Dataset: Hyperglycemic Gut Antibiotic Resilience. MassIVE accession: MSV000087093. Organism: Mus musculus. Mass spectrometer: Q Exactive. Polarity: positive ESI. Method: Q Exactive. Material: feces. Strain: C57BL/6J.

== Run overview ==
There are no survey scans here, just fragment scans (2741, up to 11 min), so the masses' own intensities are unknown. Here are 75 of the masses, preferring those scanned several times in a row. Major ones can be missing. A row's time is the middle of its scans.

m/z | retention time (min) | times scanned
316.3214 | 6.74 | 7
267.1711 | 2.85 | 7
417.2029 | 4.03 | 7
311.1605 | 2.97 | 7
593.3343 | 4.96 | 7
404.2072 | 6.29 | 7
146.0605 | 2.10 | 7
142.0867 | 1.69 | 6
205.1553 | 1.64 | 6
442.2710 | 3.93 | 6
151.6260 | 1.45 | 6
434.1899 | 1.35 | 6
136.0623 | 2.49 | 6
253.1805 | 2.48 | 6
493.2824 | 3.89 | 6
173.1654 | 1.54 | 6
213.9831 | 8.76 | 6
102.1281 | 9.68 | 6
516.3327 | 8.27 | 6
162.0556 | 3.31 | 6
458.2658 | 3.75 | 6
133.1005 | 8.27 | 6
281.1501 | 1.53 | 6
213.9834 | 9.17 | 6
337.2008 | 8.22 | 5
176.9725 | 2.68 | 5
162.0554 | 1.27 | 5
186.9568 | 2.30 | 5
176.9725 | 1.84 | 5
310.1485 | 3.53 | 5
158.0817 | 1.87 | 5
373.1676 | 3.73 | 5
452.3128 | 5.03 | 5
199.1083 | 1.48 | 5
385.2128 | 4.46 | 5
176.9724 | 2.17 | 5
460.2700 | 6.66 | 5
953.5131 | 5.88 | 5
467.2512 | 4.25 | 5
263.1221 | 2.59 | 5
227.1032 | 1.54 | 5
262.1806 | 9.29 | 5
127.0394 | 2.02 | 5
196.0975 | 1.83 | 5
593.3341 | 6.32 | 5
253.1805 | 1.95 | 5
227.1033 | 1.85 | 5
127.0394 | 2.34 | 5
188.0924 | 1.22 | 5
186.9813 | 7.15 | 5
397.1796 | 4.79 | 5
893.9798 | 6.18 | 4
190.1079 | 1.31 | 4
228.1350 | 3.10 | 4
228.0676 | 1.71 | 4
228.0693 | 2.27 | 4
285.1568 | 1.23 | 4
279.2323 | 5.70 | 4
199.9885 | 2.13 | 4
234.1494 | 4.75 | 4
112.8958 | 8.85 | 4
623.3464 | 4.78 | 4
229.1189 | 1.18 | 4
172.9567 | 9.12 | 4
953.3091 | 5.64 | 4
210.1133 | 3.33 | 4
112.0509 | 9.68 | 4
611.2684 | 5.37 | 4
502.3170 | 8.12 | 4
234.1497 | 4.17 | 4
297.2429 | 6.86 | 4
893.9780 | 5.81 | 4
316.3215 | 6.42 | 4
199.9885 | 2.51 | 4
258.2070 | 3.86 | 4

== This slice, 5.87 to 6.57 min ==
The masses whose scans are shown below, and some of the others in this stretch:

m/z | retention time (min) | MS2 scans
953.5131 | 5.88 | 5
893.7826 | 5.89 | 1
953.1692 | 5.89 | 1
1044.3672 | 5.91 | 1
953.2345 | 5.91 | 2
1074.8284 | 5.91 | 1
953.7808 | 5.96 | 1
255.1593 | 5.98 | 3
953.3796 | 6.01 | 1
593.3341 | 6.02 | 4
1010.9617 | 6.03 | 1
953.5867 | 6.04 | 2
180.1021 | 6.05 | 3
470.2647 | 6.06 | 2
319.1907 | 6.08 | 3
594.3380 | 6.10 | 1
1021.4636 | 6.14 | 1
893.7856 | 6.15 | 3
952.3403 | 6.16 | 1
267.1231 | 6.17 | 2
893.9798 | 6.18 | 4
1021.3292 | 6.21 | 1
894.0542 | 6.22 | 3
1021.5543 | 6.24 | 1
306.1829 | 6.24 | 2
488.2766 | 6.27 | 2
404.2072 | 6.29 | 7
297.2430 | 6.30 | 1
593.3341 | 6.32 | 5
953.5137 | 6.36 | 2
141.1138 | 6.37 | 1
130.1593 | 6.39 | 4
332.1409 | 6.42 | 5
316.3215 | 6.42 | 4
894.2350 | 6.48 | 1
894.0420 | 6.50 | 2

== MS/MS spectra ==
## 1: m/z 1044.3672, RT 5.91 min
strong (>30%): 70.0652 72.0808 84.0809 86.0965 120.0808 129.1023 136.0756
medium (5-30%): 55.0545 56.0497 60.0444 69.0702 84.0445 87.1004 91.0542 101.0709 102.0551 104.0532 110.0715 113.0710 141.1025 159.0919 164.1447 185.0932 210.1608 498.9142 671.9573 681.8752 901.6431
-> Low-mass fragments fit 159.0919 C10H11N2+, 141.1025 C7H13N2O+, 120.0808 C8H10N+, 113.0710 C5H9N2O+, 102.0551 C4H8NO2+, 101.0709 C4H9N2O+, 91.0542 C7H7+, 86.0965 C5H12N+, 84.0809 C5H10N+, 84.0445 C4H6NO+, 72.0808 C4H10N+, 70.0652 C4H8N+, 69.0702 C5H9+, 60.0444 C2H6NO+, 56.0497 C3H6N+, 55.0545 C4H7+. Often a marker: 120.0808 (phenylalanine immonium), 86.0965 (leucine or isoleucine immonium), 84.0809 (lysine or pipecolate immonium); isomers are possible.

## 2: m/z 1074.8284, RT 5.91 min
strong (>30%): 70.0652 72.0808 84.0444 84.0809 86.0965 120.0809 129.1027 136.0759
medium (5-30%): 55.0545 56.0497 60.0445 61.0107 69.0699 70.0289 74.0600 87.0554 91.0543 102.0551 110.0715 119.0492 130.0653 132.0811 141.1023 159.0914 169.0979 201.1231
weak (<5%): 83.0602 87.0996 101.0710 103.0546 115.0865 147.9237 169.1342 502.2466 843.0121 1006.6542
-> Low-mass fragments fit 159.0914 C10H11N2+, 132.0811 C9H10N+, 130.0653 C9H8N+, 129.1027 C6H13N2O+, 120.0809 C8H10N+, 102.0551 C4H8NO2+, 91.0543 C7H7+, 87.0554 C3H7N2O+, 86.0965 C5H12N+, 84.0809 C5H10N+, 84.0444 C4H6NO+, 74.0600 C3H8NO+, 72.0808 C4H10N+, 70.0652 C4H8N+, 70.0289 C3H4NO+, 69.0699 C5H9+, 60.0445 C2H6NO+, 56.0497 C3H6N+, 55.0545 C4H7+. Often a marker: 159.0914 (tryptophan immonium), 120.0809 (phenylalanine immonium), 91.0543 (benzyl or tropylium); isomers are possible.

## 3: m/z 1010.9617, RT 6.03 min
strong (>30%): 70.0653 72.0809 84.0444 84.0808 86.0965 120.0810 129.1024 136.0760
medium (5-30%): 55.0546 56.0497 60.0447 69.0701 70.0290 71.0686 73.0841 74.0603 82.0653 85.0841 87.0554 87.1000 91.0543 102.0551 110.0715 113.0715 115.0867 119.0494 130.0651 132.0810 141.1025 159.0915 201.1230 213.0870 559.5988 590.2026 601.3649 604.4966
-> Low-mass fragments fit 159.0915 C10H11N2+, 141.1025 C7H13N2O+, 136.0760 C8H10NO+, 132.0810 C9H10N+, 130.0651 C9H8N+, 120.0810 C8H10N+, 115.0867 C5H11N2O+, 113.0715 C5H9N2O+, 102.0551 C4H8NO2+, 91.0543 C7H7+, 87.0554 C3H7N2O+, 86.0965 C5H12N+, 84.0808 C5H10N+, 84.0444 C4H6NO+, 82.0653 C5H8N+, 74.0603 C3H8NO+, 72.0809 C4H10N+, 70.0653 C4H8N+, 70.0290 C3H4NO+, 69.0701 C5H9+, 60.0447 C2H6NO+, 56.0497 C3H6N+, 55.0546 C4H7+. Often a marker: 159.0915 (tryptophan immonium), 136.0760 (tyrosine immonium), 120.0810 (phenylalanine immonium); isomers are possible.

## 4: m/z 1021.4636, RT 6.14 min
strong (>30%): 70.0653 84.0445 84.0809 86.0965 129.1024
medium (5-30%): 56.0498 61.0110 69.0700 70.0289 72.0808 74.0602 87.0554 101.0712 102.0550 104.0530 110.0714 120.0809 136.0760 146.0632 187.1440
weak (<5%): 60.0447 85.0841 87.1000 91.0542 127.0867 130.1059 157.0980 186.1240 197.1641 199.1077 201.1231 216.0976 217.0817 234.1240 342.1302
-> Low-mass fragments fit 136.0760 C8H10NO+, 120.0809 C8H10N+, 102.0550 C4H8NO2+, 101.0712 C4H9N2O+, 87.0554 C3H7N2O+, 86.0965 C5H12N+, 84.0809 C5H10N+, 84.0445 C4H6NO+, 74.0602 C3H8NO+, 72.0808 C4H10N+, 70.0653 C4H8N+, 70.0289 C3H4NO+, 69.0700 C5H9+, 56.0498 C3H6N+. Often a marker: 120.0809 (phenylalanine immonium), 86.0965 (leucine or isoleucine immonium), 84.0809 (lysine or pipecolate immonium); isomers are possible.

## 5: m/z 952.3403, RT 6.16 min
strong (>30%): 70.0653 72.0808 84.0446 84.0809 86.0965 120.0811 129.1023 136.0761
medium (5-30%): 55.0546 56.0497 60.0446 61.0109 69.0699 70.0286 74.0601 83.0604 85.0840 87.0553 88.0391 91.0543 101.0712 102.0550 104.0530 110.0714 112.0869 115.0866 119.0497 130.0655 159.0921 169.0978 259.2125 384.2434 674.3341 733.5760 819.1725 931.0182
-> Low-mass fragments fit 159.0921 C10H11N2+, 136.0761 C8H10NO+, 130.0655 C9H8N+, 120.0811 C8H10N+, 115.0866 C5H11N2O+, 112.0869 C5H10N3+, 102.0550 C4H8NO2+, 101.0712 C4H9N2O+, 91.0543 C7H7+, 88.0391 C3H6NO2+, 87.0553 C3H7N2O+, 86.0965 C5H12N+, 84.0809 C5H10N+, 84.0446 C4H6NO+, 83.0604 C4H7N2+, 74.0601 C3H8NO+, 72.0808 C4H10N+, 70.0653 C4H8N+, 70.0286 C3H4NO+, 69.0699 C5H9+, 60.0446 C2H6NO+, 56.0497 C3H6N+, 55.0546 C4H7+. Often a marker: 159.0921 (tryptophan immonium), 136.0761 (tyrosine immonium), 120.0811 (phenylalanine immonium); isomers are possible.

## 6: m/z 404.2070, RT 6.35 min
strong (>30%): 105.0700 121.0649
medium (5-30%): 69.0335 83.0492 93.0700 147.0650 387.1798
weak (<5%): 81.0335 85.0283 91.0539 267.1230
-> C22H30NO6+; most likely C22H26O6 as [M+NH4]+. No structure assigned. Confidence 0.97.
Possible structures for C22H26O6 [M+NH4]+ (probability): Cc1ccc(C2OC3COC(c4ccc(C)cc4)OC3C(C(O)CO)O2)cc1 47% | Cc1ccc(C2OCC(C(O)C(O)C3COC(c4ccc(C)cc4)O3)O2)cc1 9% | Cc1ccccc1C1OC2COC(c3ccccc3C)OC2C(C(O)CO)O1 4% | Cc1ccc(C2OCC(C3OC(c4ccc(C)cc4)OC3C(O)CO)O2)cc1 3% | something else 37%
Peak assignments: 69.0335 = C4H5O+ | 83.0492 = C5H7O+ | 93.0700 = C7H9+ | 105.0700 = C8H9+ | 121.0649 = C8H9O+ | 147.0650 = C6H11O4+ | 387.1798 = C22H27O6+ (loss of NH3)

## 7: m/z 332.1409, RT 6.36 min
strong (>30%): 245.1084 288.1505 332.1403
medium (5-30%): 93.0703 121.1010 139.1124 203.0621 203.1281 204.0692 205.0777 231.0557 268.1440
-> C17H19FN3O3+; most likely C17H18FN3O3 as [M+H]+. No structure assigned. Confidence 0.99. Class: Quinolines and derivatives.
Peak assignments: 121.1010 = C9H13+ | 139.1124 = C9H15O+ (loss of C8H4FN3O2) | 203.0621 = C11H8FN2O+ (loss of C6H11NO2) | 205.0777 = C11H10FN2O+ (loss of C6H9NO2) | 231.0557 = C12H8FN2O2+ (loss of C5H11NO) | 268.1440 = C16H18N3O+ (loss of CHFO2) | 288.1505 = C16H19FN3O+ (loss of CO2) | 332.1403 = C17H19FN3O3+ precursor

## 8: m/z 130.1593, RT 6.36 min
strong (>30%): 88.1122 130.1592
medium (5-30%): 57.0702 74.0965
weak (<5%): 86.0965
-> The ion is C8H20N+. May be an in-source fragment. Confidence 1.00.
Peak assignments: 57.0702 = C4H9+ (loss of C4H11N) | 74.0965 = C4H12N+ (loss of C4H8) | 86.0965 = C5H12N+ (loss of C3H8) | 88.1122 = C5H14N+ (loss of C3H6) | 130.1592 = C8H20N+ precursor

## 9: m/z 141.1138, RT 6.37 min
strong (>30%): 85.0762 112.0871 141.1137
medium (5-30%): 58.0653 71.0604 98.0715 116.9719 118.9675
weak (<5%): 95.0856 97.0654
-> [M+H]+ of Methenamine (C6H12N4); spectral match. C1N2CN3CN1CN(C2)C3.
Peak assignments: 58.0653 = C3H8N+ (loss of C3H5N3) | 71.0604 = C3H7N2+ (loss of C3H6N2) | 85.0762 = C4H9N2+ (loss of C2H4N2) | 98.0715 = C4H8N3+ (loss of C2H5N) | 112.0871 = C5H10N3+ (loss of CH3N) | 141.1137 = C6H13N4+ precursor

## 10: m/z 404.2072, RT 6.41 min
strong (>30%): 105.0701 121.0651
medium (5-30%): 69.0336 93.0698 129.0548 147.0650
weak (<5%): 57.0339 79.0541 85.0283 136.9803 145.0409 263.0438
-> C22H30NO6+; most likely C22H26O6 as [M+NH4]+. No structure assigned. Confidence 0.96.
Possible structures for C22H26O6 [M+NH4]+ (probability): Cc1ccc(C2OC3COC(c4ccc(C)cc4)OC3C(C(O)CO)O2)cc1 47% | Cc1ccc(C2OCC(C(O)C(O)C3COC(c4ccc(C)cc4)O3)O2)cc1 9% | Cc1ccccc1C1OC2COC(c3ccccc3C)OC2C(C(O)CO)O1 4% | Cc1ccc(C2OCC(C3OC(c4ccc(C)cc4)OC3C(O)CO)O2)cc1 3% | something else 37%
Peak assignments: 57.0339 = C3H5O+ | 69.0336 = C4H5O+ | 85.0283 = C4H5O2+ | 93.0698 = C7H9+ | 105.0701 = C8H9+ | 121.0651 = C8H9O+ | 129.0548 = C6H9O3+ | 147.0650 = C6H11O4+

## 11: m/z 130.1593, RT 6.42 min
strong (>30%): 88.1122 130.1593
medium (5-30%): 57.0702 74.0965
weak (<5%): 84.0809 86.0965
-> The ion is C8H20N+. May be an in-source fragment. Confidence 1.00.
Peak assignments: 57.0702 = C4H9+ (loss of C4H11N) | 74.0965 = C4H12N+ (loss of C4H8) | 86.0965 = C5H12N+ (loss of C3H8) | 88.1122 = C5H14N+ (loss of C3H6) | 130.1593 = C8H20N+ precursor

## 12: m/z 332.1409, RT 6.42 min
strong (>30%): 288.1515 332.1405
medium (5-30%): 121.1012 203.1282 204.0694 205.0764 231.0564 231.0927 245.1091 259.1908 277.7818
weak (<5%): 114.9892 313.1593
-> C17H19FN3O3+; most likely C17H18FN3O3 as [M+H]+. No structure assigned. Confidence 0.96.
Peak assignments: 121.1012 = C9H13+ | 231.0564 = C12H8FN2O2+ (loss of C5H11NO) | 288.1515 = C16H19FN3O+ (loss of CO2) | 332.1405 = C17H19FN3O3+ precursor

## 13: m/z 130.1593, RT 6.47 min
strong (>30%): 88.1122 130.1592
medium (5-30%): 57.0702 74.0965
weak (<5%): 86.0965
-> The ion is C8H20N+. May be an in-source fragment. Confidence 1.00.
Peak assignments: 57.0702 = C4H9+ (loss of C4H11N) | 74.0965 = C4H12N+ (loss of C4H8) | 86.0965 = C5H12N+ (loss of C3H8) | 88.1122 = C5H14N+ (loss of C3H6) | 130.1592 = C8H20N+ precursor

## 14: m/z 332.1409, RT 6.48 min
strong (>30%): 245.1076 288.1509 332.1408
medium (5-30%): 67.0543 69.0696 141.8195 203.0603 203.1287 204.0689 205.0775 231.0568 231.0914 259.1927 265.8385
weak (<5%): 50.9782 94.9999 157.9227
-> C17H19FN3O3+; most likely C17H18FN3O3 as [M+H]+. No structure assigned. Confidence 0.97.
Peak assignments: 67.0543 = C5H7+ | 69.0696 = C5H9+ | 94.9999 = C4HNO2+• | 231.0568 = C12H8FN2O2+ (loss of C5H11NO) | 231.0914 = C16H11N2+ | 288.1509 = C16H19FN3O+ (loss of CO2) | 332.1408 = C17H19FN3O3+ precursor

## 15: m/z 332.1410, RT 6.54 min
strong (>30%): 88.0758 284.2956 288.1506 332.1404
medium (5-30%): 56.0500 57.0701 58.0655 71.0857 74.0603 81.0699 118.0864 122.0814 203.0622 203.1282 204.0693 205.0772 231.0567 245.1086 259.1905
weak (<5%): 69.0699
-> C17H19FN3O3+; most likely C17H18FN3O3 as [M+H]+. No structure assigned. Confidence 1.00. Class: Quinolines and derivatives.
Peak assignments: 56.0500 = C3H6N+ | 57.0701 = C4H9+ | 58.0655 = C3H8N+ | 69.0699 = C5H9+ | 71.0857 = C5H11+ | 74.0603 = C3H8NO+ | 81.0699 = C6H9+ | 88.0758 = C4H10NO+ | 118.0864 = C5H12NO2+ | 122.0814 = C4H12NO3+ | 203.0622 = C11H8FN2O+ (loss of C6H11NO2) | 231.0567 = C12H8FN2O2+ (loss of C5H11NO) | 288.1506 = C16H19FN3O+ (loss of CO2) | 332.1404 = C17H19FN3O3+ precursor

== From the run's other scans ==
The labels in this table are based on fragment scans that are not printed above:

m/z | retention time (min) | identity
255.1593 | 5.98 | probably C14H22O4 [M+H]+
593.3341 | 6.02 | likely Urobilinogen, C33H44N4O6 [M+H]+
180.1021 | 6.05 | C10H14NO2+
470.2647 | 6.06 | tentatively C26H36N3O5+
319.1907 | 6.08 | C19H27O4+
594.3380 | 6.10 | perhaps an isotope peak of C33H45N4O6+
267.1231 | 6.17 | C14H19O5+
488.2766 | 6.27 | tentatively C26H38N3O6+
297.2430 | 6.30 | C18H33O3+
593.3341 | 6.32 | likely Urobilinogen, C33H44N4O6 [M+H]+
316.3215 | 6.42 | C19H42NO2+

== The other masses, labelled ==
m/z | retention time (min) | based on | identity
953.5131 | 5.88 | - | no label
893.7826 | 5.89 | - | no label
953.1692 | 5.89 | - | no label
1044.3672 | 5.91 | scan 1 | no label
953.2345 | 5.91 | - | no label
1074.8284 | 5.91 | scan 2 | no label
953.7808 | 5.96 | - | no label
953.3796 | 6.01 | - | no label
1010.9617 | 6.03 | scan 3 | no label
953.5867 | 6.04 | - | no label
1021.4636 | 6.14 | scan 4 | no label
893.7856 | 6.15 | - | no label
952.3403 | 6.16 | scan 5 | no label
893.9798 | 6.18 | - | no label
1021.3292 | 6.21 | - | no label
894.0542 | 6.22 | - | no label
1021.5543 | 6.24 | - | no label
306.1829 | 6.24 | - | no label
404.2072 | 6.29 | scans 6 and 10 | probably C22H26O6 [M+NH4]+
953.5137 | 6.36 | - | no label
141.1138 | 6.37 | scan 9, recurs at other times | putatively Methenamine, C6H12N4 [M+H]+, usually a lab contaminant (perhaps background, or a peak's tail)
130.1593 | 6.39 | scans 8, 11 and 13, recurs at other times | C8H20N+ (perhaps background, or a peak's tail)
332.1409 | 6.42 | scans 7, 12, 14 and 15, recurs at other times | probably C17H18FN3O3 [M+H]+ (perhaps background, or a peak's tail)
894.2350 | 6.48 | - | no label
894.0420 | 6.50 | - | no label